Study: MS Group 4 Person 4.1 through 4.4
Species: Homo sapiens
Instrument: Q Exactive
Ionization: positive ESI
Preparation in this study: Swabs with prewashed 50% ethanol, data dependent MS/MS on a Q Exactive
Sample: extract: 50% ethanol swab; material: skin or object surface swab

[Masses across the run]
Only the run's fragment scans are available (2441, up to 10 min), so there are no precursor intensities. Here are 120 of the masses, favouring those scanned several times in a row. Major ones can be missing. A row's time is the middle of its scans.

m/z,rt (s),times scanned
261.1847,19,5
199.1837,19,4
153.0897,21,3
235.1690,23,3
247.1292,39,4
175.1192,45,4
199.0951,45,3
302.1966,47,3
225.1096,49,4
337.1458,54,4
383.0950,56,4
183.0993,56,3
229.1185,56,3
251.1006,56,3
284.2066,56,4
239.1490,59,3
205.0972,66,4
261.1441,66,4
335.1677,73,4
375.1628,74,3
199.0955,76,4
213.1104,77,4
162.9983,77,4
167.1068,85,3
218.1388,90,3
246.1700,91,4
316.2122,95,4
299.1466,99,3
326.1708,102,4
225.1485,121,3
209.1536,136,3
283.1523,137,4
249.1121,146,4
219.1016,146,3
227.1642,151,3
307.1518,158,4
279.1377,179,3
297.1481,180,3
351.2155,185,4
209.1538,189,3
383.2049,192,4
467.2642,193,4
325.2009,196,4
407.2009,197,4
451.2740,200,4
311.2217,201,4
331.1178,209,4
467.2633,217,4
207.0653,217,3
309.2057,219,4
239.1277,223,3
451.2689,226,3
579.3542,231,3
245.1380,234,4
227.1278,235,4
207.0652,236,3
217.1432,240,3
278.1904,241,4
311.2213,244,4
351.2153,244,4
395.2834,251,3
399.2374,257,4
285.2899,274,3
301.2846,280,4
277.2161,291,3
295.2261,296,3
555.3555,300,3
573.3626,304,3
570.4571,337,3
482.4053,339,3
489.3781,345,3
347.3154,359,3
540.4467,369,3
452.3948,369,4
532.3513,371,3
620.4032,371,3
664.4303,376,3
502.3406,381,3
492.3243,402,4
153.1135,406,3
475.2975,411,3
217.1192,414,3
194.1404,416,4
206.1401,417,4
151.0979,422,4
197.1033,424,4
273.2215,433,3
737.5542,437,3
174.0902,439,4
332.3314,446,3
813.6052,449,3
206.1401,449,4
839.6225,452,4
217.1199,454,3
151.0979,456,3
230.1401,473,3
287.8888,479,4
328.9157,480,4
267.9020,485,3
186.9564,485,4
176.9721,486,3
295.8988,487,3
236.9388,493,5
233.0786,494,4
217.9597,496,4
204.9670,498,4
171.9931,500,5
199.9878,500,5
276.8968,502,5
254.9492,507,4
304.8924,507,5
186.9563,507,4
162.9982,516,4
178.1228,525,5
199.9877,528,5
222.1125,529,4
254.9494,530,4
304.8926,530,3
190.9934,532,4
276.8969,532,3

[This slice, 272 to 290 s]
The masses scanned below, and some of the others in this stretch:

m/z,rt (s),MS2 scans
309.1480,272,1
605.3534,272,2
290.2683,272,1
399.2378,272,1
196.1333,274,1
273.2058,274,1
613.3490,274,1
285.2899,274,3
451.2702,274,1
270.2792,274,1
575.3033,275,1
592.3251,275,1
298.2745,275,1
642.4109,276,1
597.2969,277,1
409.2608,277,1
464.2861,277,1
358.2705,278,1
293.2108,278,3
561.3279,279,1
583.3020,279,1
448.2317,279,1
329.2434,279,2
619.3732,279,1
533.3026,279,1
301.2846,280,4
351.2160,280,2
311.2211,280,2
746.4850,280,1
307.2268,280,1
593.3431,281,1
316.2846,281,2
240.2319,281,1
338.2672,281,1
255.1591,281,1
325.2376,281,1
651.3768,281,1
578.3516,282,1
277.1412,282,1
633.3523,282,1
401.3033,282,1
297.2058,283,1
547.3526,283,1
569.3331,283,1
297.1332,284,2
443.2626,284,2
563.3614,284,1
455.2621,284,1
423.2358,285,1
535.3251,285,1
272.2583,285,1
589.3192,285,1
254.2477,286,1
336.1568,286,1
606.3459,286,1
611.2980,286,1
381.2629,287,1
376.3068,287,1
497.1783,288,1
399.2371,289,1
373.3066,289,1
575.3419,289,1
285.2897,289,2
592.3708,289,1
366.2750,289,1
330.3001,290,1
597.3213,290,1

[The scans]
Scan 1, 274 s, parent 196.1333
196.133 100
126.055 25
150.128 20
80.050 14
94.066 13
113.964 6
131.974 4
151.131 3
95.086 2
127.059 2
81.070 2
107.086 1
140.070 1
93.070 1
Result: Ion formula C11H18NO2+; adduct and structure open. (p = 0.99).
Peak assignments: m/z 80.050 C5H6N+ | m/z 81.070 C6H9+ | m/z 94.066 C6H8N+ | m/z 95.086 C7H11+ | m/z 126.055 C6H8NO2+ loss of C5H10 | m/z 150.128 C10H16N+ loss of CH2O2 | m/z 196.133 precursor

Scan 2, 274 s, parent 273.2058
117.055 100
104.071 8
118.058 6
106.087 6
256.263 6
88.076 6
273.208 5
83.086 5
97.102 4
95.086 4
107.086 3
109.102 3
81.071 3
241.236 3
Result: Low-mass fragments fit 117.055 C5H9O3+. Ranked ion formulas (unconfirmed): C15H29O4+ 0.37. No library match.

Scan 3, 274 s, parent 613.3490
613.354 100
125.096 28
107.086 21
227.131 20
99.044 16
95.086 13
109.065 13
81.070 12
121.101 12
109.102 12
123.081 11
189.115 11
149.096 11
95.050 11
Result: Low-mass fragments fit 123.081 C8H11O+, 121.101 C9H13+, 109.102 C8H13+, 109.065 C7H9O+, 107.086 C8H11+, 99.044 C5H7O2+, 95.086 C7H11+, 95.050 C6H7O+, 81.070 C6H9+. Ranked ion formulas (unconfirmed): C34H49N2O8+ 0.14. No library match.

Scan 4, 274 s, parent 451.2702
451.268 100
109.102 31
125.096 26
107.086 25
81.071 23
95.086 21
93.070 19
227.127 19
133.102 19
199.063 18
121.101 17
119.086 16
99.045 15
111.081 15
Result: Low-mass fragments fit 133.102 C10H13+, 125.096 C8H13O+, 121.101 C9H13+, 119.086 C9H11+, 111.081 C7H11O+, 109.102 C8H13+, 107.086 C8H11+, 99.045 C5H7O2+, 95.086 C7H11+, 93.070 C7H9+, 81.071 C6H9+. Ranked ion formulas (unconfirmed): C26H35N4O3+ 0.41; C25H39O7+ 0.40. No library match. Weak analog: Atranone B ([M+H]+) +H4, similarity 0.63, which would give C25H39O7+.

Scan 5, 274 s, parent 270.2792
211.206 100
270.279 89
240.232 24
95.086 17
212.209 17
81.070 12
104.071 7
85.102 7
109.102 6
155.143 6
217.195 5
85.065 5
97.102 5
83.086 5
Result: Likely formula C17H36NO ([M]+, ion C17H36NO+). (p = 0.86).
Peak assignments: m/z 81.070 C6H9+ | m/z 83.086 C6H11+ | m/z 85.065 C5H9O+ | m/z 85.102 C6H13+ | m/z 95.086 C7H11+ | m/z 97.102 C7H13+ | m/z 109.102 C8H13+ | m/z 155.143 C10H19O+ | m/z 211.206 C14H27O+ loss of C3H9N | m/z 240.232 C15H30NO+ loss of C2H6 | m/z 270.279 precursor
Candidates for C17H36NO [M]+, with the chance of each: trimethyl(5-oxotetradecyl)azanium, CCCCCCCCCC(=O)CCCC[N+](C)(C)C, p=49% | something else, p=51%

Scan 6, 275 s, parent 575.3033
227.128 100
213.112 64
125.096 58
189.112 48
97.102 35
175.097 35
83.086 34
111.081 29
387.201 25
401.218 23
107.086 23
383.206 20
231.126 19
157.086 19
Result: Tentative composition C28H47O12+.
Peak assignments: m/z 83.086 C6H11+ | m/z 97.102 C7H13+ | m/z 107.086 C8H11+ | m/z 111.081 C7H11O+ | m/z 125.096 C8H13O+ | m/z 157.086 C8H13O3+ | m/z 175.097 C8H15O4+ | m/z 189.112 C9H17O4+ | m/z 213.112 C11H17O4+ | m/z 227.128 C12H19O4+ | m/z 383.206 C20H31O7+ | m/z 387.201 C19H31O8+ | m/z 401.218 C20H33O8+

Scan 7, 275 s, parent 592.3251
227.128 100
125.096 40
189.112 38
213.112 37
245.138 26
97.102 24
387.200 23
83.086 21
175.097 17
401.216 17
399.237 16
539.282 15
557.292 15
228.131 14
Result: Low-mass fragments fit 125.096 C8H13O+, 97.102 C7H13+, 83.086 C6H11+. No formula scored well. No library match.

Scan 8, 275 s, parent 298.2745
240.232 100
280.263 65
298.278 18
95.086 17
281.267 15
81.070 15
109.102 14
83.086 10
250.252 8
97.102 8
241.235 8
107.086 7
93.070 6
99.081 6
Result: Ion formula C18H36NO2+; adduct and structure open. (p = 1.00).
Peak assignments: m/z 81.070 C6H9+ | m/z 83.086 C6H11+ | m/z 93.070 C7H9+ | m/z 95.086 C7H11+ | m/z 97.102 C7H13+ | m/z 99.081 C6H11O+ | m/z 107.086 C8H11+ | m/z 109.102 C8H13+ | m/z 240.232 C15H30NO+ loss of C3H6O | m/z 250.252 C17H32N+ loss of CH4O2 | m/z 280.263 C18H34NO+ loss of H2O

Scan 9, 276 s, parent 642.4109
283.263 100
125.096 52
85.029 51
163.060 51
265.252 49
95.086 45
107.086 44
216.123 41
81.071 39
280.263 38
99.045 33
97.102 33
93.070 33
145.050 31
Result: Low-mass fragments fit 125.096 C8H13O+, 107.086 C8H11+, 99.045 C5H7O2+, 97.102 C7H13+, 95.086 C7H11+, 93.070 C7H9+, 85.029 C4H5O2+. Ranked ion formulas (unconfirmed): C36H56N3O7+ 0.16. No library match.

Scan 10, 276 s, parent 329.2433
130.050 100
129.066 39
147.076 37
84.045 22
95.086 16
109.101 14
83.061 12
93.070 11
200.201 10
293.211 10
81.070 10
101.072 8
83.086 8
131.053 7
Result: Likely 5-amino-2-(dodecanoylamino)-5-oxopentanoic acid, CCCCCCCCCCCC(=O)NC(CCC(N)=O)C(=O)O or a close isomer (C17H32N2O4, [M+H]+). (p = 0.87). Likely class: Carboxylic acids and derivatives.
Peak assignments: m/z 81.070 C6H9+ | m/z 83.061 C4H7N2+ | m/z 83.086 C6H11+ | m/z 84.045 C4H6NO+ | m/z 93.070 C7H9+ | m/z 95.086 C7H11+ | m/z 109.101 C8H13+ | m/z 129.066 C5H9N2O2+ | m/z 130.050 C5H8NO3+ | m/z 147.076 C5H11N2O3+ | m/z 200.201 C12H26NO+

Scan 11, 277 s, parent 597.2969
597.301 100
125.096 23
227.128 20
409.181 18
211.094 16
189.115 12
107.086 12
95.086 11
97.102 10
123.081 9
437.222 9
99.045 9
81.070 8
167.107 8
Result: Low-mass fragments fit 125.096 C8H13O+, 123.081 C8H11O+, 107.086 C8H11+, 99.045 C5H7O2+, 97.102 C7H13+, 95.086 C7H11+, 81.070 C6H9+. No formula scored well. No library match.

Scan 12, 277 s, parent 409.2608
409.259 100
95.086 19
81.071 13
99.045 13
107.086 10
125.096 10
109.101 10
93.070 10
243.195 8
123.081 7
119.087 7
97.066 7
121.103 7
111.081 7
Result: Low-mass fragments fit 125.096 C8H13O+, 123.081 C8H11O+, 111.081 C7H11O+, 109.101 C8H13+, 107.086 C8H11+, 99.045 C5H7O2+, 95.086 C7H11+, 93.070 C7H9+, 81.071 C6H9+. Ranked ion formulas (unconfirmed): C20H41O6S+ 0.14. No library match.

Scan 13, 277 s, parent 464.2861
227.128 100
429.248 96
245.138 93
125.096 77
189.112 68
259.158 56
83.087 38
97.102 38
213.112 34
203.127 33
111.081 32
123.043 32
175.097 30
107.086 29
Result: Tentative composition C22H42NO9+.
Peak assignments: m/z 97.102 C7H13+ | m/z 107.086 C8H11+ | m/z 111.081 C7H11O+ | m/z 123.043 C7H7O2+ | m/z 125.096 C8H13O+ | m/z 175.097 C8H15O4+ | m/z 189.112 C9H17O4+ | m/z 203.127 C10H19O4+ | m/z 213.112 C11H17O4+ | m/z 227.128 C12H19O4+ | m/z 245.138 C12H21O5+ | m/z 429.248 C22H37O8+ loss of H2O + NH3

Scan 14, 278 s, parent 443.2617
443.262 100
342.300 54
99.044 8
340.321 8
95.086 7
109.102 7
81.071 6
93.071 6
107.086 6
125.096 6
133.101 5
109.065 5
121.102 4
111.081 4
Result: Low-mass fragments fit 133.101 C10H13+, 125.096 C8H13O+, 121.102 C9H13+, 111.081 C7H11O+, 109.102 C8H13+, 109.065 C7H9O+, 107.086 C8H11+, 99.044 C5H7O2+, 95.086 C7H11+, 93.071 C7H9+, 81.071 C6H9+. No formula scored well. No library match.

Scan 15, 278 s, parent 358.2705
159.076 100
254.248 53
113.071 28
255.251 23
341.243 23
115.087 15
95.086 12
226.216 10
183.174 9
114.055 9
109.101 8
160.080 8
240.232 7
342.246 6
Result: Likely formula C18H35N3O4 ([M+H]+, ion C18H36N3O4+). (p = 0.88). Likely class: Carboxylic acids and derivatives.
Peak assignments: m/z 95.086 C7H11+ | m/z 109.101 C8H13+ | m/z 113.071 C5H9N2O+ | m/z 114.055 C5H8NO2+ | m/z 115.087 C5H11N2O+ | m/z 159.076 C6H11N2O3+ | m/z 183.174 C12H23O+ | m/z 226.216 C14H28NO+ | m/z 240.232 C15H30NO+ | m/z 254.248 C16H32NO+ | m/z 341.243 C18H33N2O4+ loss of NH3

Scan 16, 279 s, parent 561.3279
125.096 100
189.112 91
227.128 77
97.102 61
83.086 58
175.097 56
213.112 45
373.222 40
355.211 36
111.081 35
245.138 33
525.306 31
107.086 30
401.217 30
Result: Tentative composition C28H49O11+.
Peak assignments: m/z 83.086 C6H11+ | m/z 97.102 C7H13+ | m/z 107.086 C8H11+ | m/z 111.081 C7H11O+ | m/z 125.096 C8H13O+ | m/z 175.097 C8H15O4+ | m/z 189.112 C9H17O4+ | m/z 213.112 C11H17O4+ | m/z 227.128 C12H19O4+ | m/z 245.138 C12H21O5+ | m/z 355.211 C19H31O6+ | m/z 373.222 C19H33O7+ | m/z 401.217 C20H33O8+ | m/z 525.306 C28H45O9+ loss of 2 H2O

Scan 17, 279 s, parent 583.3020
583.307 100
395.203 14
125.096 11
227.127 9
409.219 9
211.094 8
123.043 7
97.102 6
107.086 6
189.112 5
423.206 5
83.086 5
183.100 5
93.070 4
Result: Low-mass fragments fit 125.096 C8H13O+, 107.086 C8H11+, 97.102 C7H13+, 93.070 C7H9+, 83.086 C6H11+. No formula scored well. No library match.

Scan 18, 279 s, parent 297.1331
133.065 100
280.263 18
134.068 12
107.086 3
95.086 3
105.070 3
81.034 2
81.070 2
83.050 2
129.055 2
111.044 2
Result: Ion formula C15H21O6+; adduct and structure open. (p = 0.97).
Peak assignments: m/z 133.065 C9H9O+

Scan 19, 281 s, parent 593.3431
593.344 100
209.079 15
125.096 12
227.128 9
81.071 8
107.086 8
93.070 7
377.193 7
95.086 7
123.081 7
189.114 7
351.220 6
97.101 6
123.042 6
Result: Low-mass fragments fit 125.096 C8H13O+, 123.081 C8H11O+, 107.086 C8H11+, 97.101 C7H13+, 95.086 C7H11+, 93.070 C7H9+, 81.071 C6H9+. No formula scored well. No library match.

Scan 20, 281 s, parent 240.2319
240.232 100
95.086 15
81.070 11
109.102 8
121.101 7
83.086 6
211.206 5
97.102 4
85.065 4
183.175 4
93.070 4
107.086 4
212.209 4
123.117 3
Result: Ion formula C15H30NO+; adduct and structure open. May be an in-source fragment. (p = 0.99).
Peak assignments: m/z 81.070 C6H9+ | m/z 83.086 C6H11+ | m/z 85.065 C5H9O+ | m/z 93.070 C7H9+ | m/z 95.086 C7H11+ | m/z 97.102 C7H13+ | m/z 107.086 C8H11+ | m/z 109.102 C8H13+ | m/z 121.101 C9H13+ | m/z 123.117 C9H15+ | m/z 183.175 C12H23O+ loss of C3H7N | m/z 211.206 C14H27O+ loss of CH3N | m/z 240.232 precursor

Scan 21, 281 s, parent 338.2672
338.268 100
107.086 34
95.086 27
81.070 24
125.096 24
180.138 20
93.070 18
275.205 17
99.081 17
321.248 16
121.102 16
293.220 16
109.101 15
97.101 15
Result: Ion formula C18H37NNaO3+; adduct and structure open. This ion alone may not settle the call. (p = 0.90).
Peak assignments: m/z 81.070 C6H9+ | m/z 93.070 C7H9+ | m/z 95.086 C7H11+ | m/z 97.101 C7H13+ | m/z 99.081 C6H11O+ | m/z 107.086 C8H11+ | m/z 109.101 C8H13+ | m/z 121.102 C9H13+ | m/z 125.096 C8H13O+ | m/z 180.138 C11H18NO+ | m/z 338.268 precursor

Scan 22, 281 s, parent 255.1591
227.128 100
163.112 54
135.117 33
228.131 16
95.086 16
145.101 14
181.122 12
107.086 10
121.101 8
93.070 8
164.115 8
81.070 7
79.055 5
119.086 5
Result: Likely formula C14H22O4 ([M+H]+, ion C14H23O4+). (p = 1.00).
Peak assignments: m/z 79.055 C6H7+ | m/z 81.070 C6H9+ | m/z 93.070 C7H9+ | m/z 95.086 C7H11+ | m/z 107.086 C8H11+ | m/z 119.086 C9H11+ | m/z 121.101 C9H13+ | m/z 135.117 C10H15+ | m/z 145.101 C11H13+ | m/z 163.112 C11H15O+ loss of C3H8O3 | m/z 181.122 C11H17O2+ loss of C3H6O2 | m/z 227.128 C12H19O4+ loss of C2H4

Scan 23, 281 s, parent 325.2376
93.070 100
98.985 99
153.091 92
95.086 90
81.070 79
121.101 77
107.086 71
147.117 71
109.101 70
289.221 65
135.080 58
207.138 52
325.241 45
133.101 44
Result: Likely formula C19H32O4 ([M+H]+, ion C19H33O4+). (p = 0.90).
Peak assignments: m/z 81.070 C6H9+ | m/z 93.070 C7H9+ | m/z 95.086 C7H11+ | m/z 107.086 C8H11+ | m/z 109.101 C8H13+ | m/z 121.101 C9H13+ | m/z 133.101 C10H13+ | m/z 135.080 C9H11O+ | m/z 147.117 C11H15+ | m/z 153.091 C9H13O2+ | m/z 207.138 C13H19O2+ | m/z 325.241 precursor

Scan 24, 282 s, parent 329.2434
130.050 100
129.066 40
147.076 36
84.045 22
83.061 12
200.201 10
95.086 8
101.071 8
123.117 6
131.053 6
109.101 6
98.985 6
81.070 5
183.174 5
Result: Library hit: CCCCCCCCCCCC(=O)NC(CCC(N)=O)C(=O)O; C17H32N2O4; [M+H]+. Chain isomers are possible.
Peak assignments: m/z 81.070 C6H9+ | m/z 83.061 C4H7N2+ | m/z 84.045 C4H6NO+ | m/z 95.086 C7H11+ | m/z 101.071 C4H9N2O+ | m/z 109.101 C8H13+ | m/z 123.117 C9H15+ | m/z 129.066 C5H9N2O2+ | m/z 130.050 C5H8NO3+ | m/z 147.076 C5H11N2O3+ | m/z 183.174 C12H23O+ | m/z 200.201 C12H26NO+

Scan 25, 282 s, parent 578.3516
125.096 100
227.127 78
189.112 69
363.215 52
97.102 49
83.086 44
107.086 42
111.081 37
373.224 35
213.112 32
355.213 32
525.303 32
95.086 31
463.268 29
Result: Ion formula C28H52NO11+; adduct and structure open. (p = 0.99). Likely class: Glycerolipids.
Peak assignments: m/z 83.086 C6H11+ | m/z 95.086 C7H11+ | m/z 97.102 C7H13+ | m/z 107.086 C8H11+ | m/z 111.081 C7H11O+ | m/z 125.096 C8H13O+ | m/z 189.112 C9H17O4+ | m/z 213.112 C11H17O4+ | m/z 227.127 C12H19O4+ | m/z 355.213 C19H31O6+ | m/z 373.224 C19H33O7+ | m/z 463.268 C26H39O7+

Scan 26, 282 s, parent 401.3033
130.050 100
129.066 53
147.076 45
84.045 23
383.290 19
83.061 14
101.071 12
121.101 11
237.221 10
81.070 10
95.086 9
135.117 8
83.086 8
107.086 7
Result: Likely formula C21H40N2O5 ([M+H]+, ion C21H41N2O5+). (p = 0.96). Likely class: Carboxylic acids and derivatives.
Peak assignments: m/z 81.070 C6H9+ | m/z 83.061 C4H7N2+ | m/z 83.086 C6H11+ | m/z 84.045 C4H6NO+ | m/z 95.086 C7H11+ | m/z 101.071 C4H9N2O+ | m/z 107.086 C8H11+ | m/z 121.101 C9H13+ | m/z 129.066 C5H9N2O2+ | m/z 130.050 C5H8NO3+ | m/z 135.117 C10H15+ | m/z 147.076 C5H11N2O3+ | m/z 237.221 C16H29O+ | m/z 383.290 C21H39N2O4+ loss of H2O
Candidates for C21H40N2O5 [M+H]+, with the chance of each: CCCCCCCCC(O)CCCCCCC(=O)NC(CCC(N)=O)C(=O)O (in silico), p=9% | 3-hydroxyhexadecanoyl glutamine, CCCCCCCCCCCCCC(O)CC(=O)NC(CCC(N)=O)C(=O)O (in silico), p=7% | NC(=O)CCC(NC(=O)CCCCCCCCCCCCCCCO)C(=O)O (in silico), p=5% | something else, p=79%

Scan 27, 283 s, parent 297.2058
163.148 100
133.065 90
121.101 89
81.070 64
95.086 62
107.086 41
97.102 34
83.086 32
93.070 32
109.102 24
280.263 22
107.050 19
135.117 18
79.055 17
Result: Ion formula C17H29O4+; adduct and structure open. (p = 0.97).
Peak assignments: m/z 79.055 C6H7+ | m/z 81.070 C6H9+ | m/z 83.086 C6H11+ | m/z 93.070 C7H9+ | m/z 95.086 C7H11+ | m/z 97.102 C7H13+ | m/z 107.050 C7H7O+ | m/z 107.086 C8H11+ | m/z 109.102 C8H13+ | m/z 121.101 C9H13+ | m/z 133.065 C9H9O+ | m/z 135.117 C10H15+ | m/z 163.148 C12H19+

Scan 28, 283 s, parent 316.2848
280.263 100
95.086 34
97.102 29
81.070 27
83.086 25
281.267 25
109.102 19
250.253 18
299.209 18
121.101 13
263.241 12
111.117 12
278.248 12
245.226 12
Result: Ion formula C18H38NO3+; adduct and structure open. (p = 0.96). Likely class: Fatty Acyls.
Peak assignments: m/z 81.070 C6H9+ | m/z 83.086 C6H11+ | m/z 95.086 C7H11+ | m/z 97.102 C7H13+ | m/z 109.102 C8H13+ | m/z 111.117 C8H15+ | m/z 121.101 C9H13+ | m/z 245.226 C18H29+ | m/z 250.253 C17H32N+ | m/z 280.263 C18H34NO+ loss of 2 H2O

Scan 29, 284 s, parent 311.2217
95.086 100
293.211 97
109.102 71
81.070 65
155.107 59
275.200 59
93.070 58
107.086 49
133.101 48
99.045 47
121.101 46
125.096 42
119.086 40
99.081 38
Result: Ion formula C18H31O4+; adduct and structure open. (p = 1.00). Likely class: Fatty Acyls.
Peak assignments: m/z 81.070 C6H9+ | m/z 93.070 C7H9+ | m/z 95.086 C7H11+ | m/z 99.045 C5H7O2+ | m/z 99.081 C6H11O+ | m/z 107.086 C8H11+ | m/z 109.102 C8H13+ | m/z 119.086 C9H11+ | m/z 121.101 C9H13+ | m/z 125.096 C8H13O+ | m/z 133.101 C10H13+ | m/z 155.107 C9H15O2+ | m/z 275.200 C18H27O2+ loss of 2 H2O | m/z 293.211 C18H29O3+ loss of H2O

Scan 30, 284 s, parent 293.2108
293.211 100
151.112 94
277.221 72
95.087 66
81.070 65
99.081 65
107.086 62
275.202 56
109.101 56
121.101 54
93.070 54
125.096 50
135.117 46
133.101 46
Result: Ion formula C18H29O3+; adduct and structure open. (p = 1.00). Likely class: Fatty Acyls.
Peak assignments: m/z 81.070 C6H9+ | m/z 93.070 C7H9+ | m/z 99.081 C6H11O+ | m/z 107.086 C8H11+ | m/z 109.101 C8H13+ | m/z 121.101 C9H13+ | m/z 125.096 C8H13O+ | m/z 133.101 C10H13+ | m/z 135.117 C10H15+ | m/z 151.112 C10H15O+ | m/z 275.202 C18H27O2+ loss of H2O | m/z 293.211 precursor

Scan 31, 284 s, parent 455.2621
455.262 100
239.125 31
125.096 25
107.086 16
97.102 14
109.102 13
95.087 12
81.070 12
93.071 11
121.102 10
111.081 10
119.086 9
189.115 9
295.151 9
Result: Low-mass fragments fit 125.096 C8H13O+, 121.102 C9H13+, 119.086 C9H11+, 111.081 C7H11O+, 109.102 C8H13+, 107.086 C8H11+, 97.102 C7H13+, 81.070 C6H9+. No formula scored well. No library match.

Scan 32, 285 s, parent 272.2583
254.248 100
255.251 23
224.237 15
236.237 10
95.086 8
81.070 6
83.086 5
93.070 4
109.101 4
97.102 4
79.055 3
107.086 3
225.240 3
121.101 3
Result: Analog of SPB 18:1;O2; mass difference -28.0313, -C2H4. (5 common, 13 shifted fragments) Ion C16H34NO2+, neutral C16H33NO2. The formula is firmer than the structure.
Peak assignments: m/z 79.055 C6H7+ | m/z 81.070 C6H9+ | m/z 83.086 C6H11+ | m/z 93.070 C7H9+ | m/z 95.086 C7H11+ | m/z 97.102 C7H13+ | m/z 107.086 C8H11+ | m/z 109.101 C8H13+ | m/z 121.101 C9H13+ | m/z 224.237 C15H30N+ loss of CH4O2 | m/z 236.237 C16H30N+ loss of 2 H2O | m/z 254.248 C16H32NO+ loss of H2O

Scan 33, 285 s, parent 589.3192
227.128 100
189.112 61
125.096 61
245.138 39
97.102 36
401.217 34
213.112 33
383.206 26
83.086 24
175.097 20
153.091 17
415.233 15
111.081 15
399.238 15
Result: Tentative composition C29H49O12+.
Peak assignments: m/z 83.086 C6H11+ | m/z 97.102 C7H13+ | m/z 111.081 C7H11O+ | m/z 125.096 C8H13O+ | m/z 153.091 C9H13O2+ | m/z 175.097 C8H15O4+ | m/z 189.112 C9H17O4+ | m/z 213.112 C11H17O4+ | m/z 227.128 C12H19O4+ | m/z 245.138 C12H21O5+ | m/z 383.206 C20H31O7+ | m/z 399.238 C21H35O7+ | m/z 401.217 C20H33O8+ | m/z 415.233 C21H35O8+

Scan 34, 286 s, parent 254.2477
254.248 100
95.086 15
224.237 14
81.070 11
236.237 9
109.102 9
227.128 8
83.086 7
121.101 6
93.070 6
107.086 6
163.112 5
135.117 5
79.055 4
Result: Ion formula C16H32NO+; adduct and structure open. (p = 0.99).
Peak assignments: m/z 79.055 C6H7+ | m/z 81.070 C6H9+ | m/z 83.086 C6H11+ | m/z 93.070 C7H9+ | m/z 95.086 C7H11+ | m/z 107.086 C8H11+ | m/z 109.102 C8H13+ | m/z 121.101 C9H13+ | m/z 135.117 C10H15+ | m/z 224.237 C15H30N+ loss of CH2O | m/z 236.237 C16H30N+ loss of H2O | m/z 254.248 precursor

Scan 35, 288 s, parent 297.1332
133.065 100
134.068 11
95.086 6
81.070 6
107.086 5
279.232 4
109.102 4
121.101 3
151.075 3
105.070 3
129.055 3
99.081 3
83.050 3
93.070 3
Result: Likely formula C15H20O6 ([M+H]+, ion C15H21O6+). (p = 0.75).
Peak assignments: m/z 81.070 C6H9+ | m/z 95.086 C7H11+ | m/z 107.086 C8H11+ | m/z 133.065 C9H9O+

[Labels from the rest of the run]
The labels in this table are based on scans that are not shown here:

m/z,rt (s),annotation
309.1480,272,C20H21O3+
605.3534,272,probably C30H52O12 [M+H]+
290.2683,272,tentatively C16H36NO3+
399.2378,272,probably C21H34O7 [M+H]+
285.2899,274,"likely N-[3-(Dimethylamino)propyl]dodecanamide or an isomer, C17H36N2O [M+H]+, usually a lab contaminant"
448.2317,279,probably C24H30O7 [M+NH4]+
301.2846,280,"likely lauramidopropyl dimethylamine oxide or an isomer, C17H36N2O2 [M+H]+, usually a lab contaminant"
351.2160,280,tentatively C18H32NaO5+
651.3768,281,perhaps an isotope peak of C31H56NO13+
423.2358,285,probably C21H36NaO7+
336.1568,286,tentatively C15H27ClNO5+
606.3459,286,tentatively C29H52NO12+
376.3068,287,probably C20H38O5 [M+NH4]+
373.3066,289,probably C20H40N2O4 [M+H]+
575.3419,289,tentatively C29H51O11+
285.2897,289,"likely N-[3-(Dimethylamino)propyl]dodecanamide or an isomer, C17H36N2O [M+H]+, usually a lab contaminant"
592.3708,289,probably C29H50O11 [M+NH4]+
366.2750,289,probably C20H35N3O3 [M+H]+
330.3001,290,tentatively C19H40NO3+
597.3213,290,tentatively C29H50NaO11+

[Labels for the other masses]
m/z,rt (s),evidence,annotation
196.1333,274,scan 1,C11H18NO2+
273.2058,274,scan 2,unknown
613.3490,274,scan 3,unknown
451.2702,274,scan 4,unknown
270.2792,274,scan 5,probably C17H36NO [M]+
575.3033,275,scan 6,tentatively C28H47O12+
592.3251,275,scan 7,unknown
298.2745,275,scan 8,C18H36NO2+
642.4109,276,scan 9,unknown
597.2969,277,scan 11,unknown
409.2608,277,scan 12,unknown
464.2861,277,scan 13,tentatively C22H42NO9+
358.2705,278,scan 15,probably C18H35N3O4 [M+H]+
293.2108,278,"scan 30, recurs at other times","C18H29O3+ (perhaps background, or a peak's tail)"
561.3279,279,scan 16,tentatively C28H49O11+
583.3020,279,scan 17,unknown
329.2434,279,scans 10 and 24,"likely 5-amino-2-(dodecanoylamino)-5-oxopentanoic acid or an isomer, C17H32N2O4 [M+H]+"
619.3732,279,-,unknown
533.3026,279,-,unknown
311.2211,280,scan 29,C18H31O4+
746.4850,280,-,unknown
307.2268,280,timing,probably [M+H-H2O]+ of the molecule that gives 325.2376 (C19H32O4)
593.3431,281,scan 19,unknown
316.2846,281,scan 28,C18H38NO3+
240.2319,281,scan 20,C15H30NO+
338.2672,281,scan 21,probably C18H37NNaO3+
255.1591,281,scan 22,probably C14H22O4 [M+H]+
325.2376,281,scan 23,probably C19H32O4 [M+H]+
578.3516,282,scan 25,C28H52NO11+
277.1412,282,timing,probably [M+Na]+ of the molecule that gives 255.1591 (C14H22O4)
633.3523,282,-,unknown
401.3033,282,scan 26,probably C21H40N2O5 [M+H]+
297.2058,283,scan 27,C17H29O4+
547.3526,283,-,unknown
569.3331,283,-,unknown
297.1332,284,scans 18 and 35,probably C15H20O6 [M+H]+
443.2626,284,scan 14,unknown
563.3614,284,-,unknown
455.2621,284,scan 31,unknown
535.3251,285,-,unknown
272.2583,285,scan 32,C16H34NO2+
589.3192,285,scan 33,tentatively C29H49O12+
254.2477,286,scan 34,C16H32NO+
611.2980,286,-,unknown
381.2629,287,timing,probably [M+Na]+ of the molecule that gives 376.3068 (C20H38O5)
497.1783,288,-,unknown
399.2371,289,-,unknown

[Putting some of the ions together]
- At 281 s, 2 masses probably come from one molecule, C14H22O4: 255.1591 [M+H]+ and 277.1412 [M+Na]+.
- At 281 s, 2 masses probably come from one molecule, C19H32O4: 325.2376 [M+H]+ and 307.2268 [M+H-H2O]+.
- At 287 s, 2 masses probably come from one molecule, C20H38O5: 376.3068 [M+NH4]+ and 381.2629 [M+Na]+.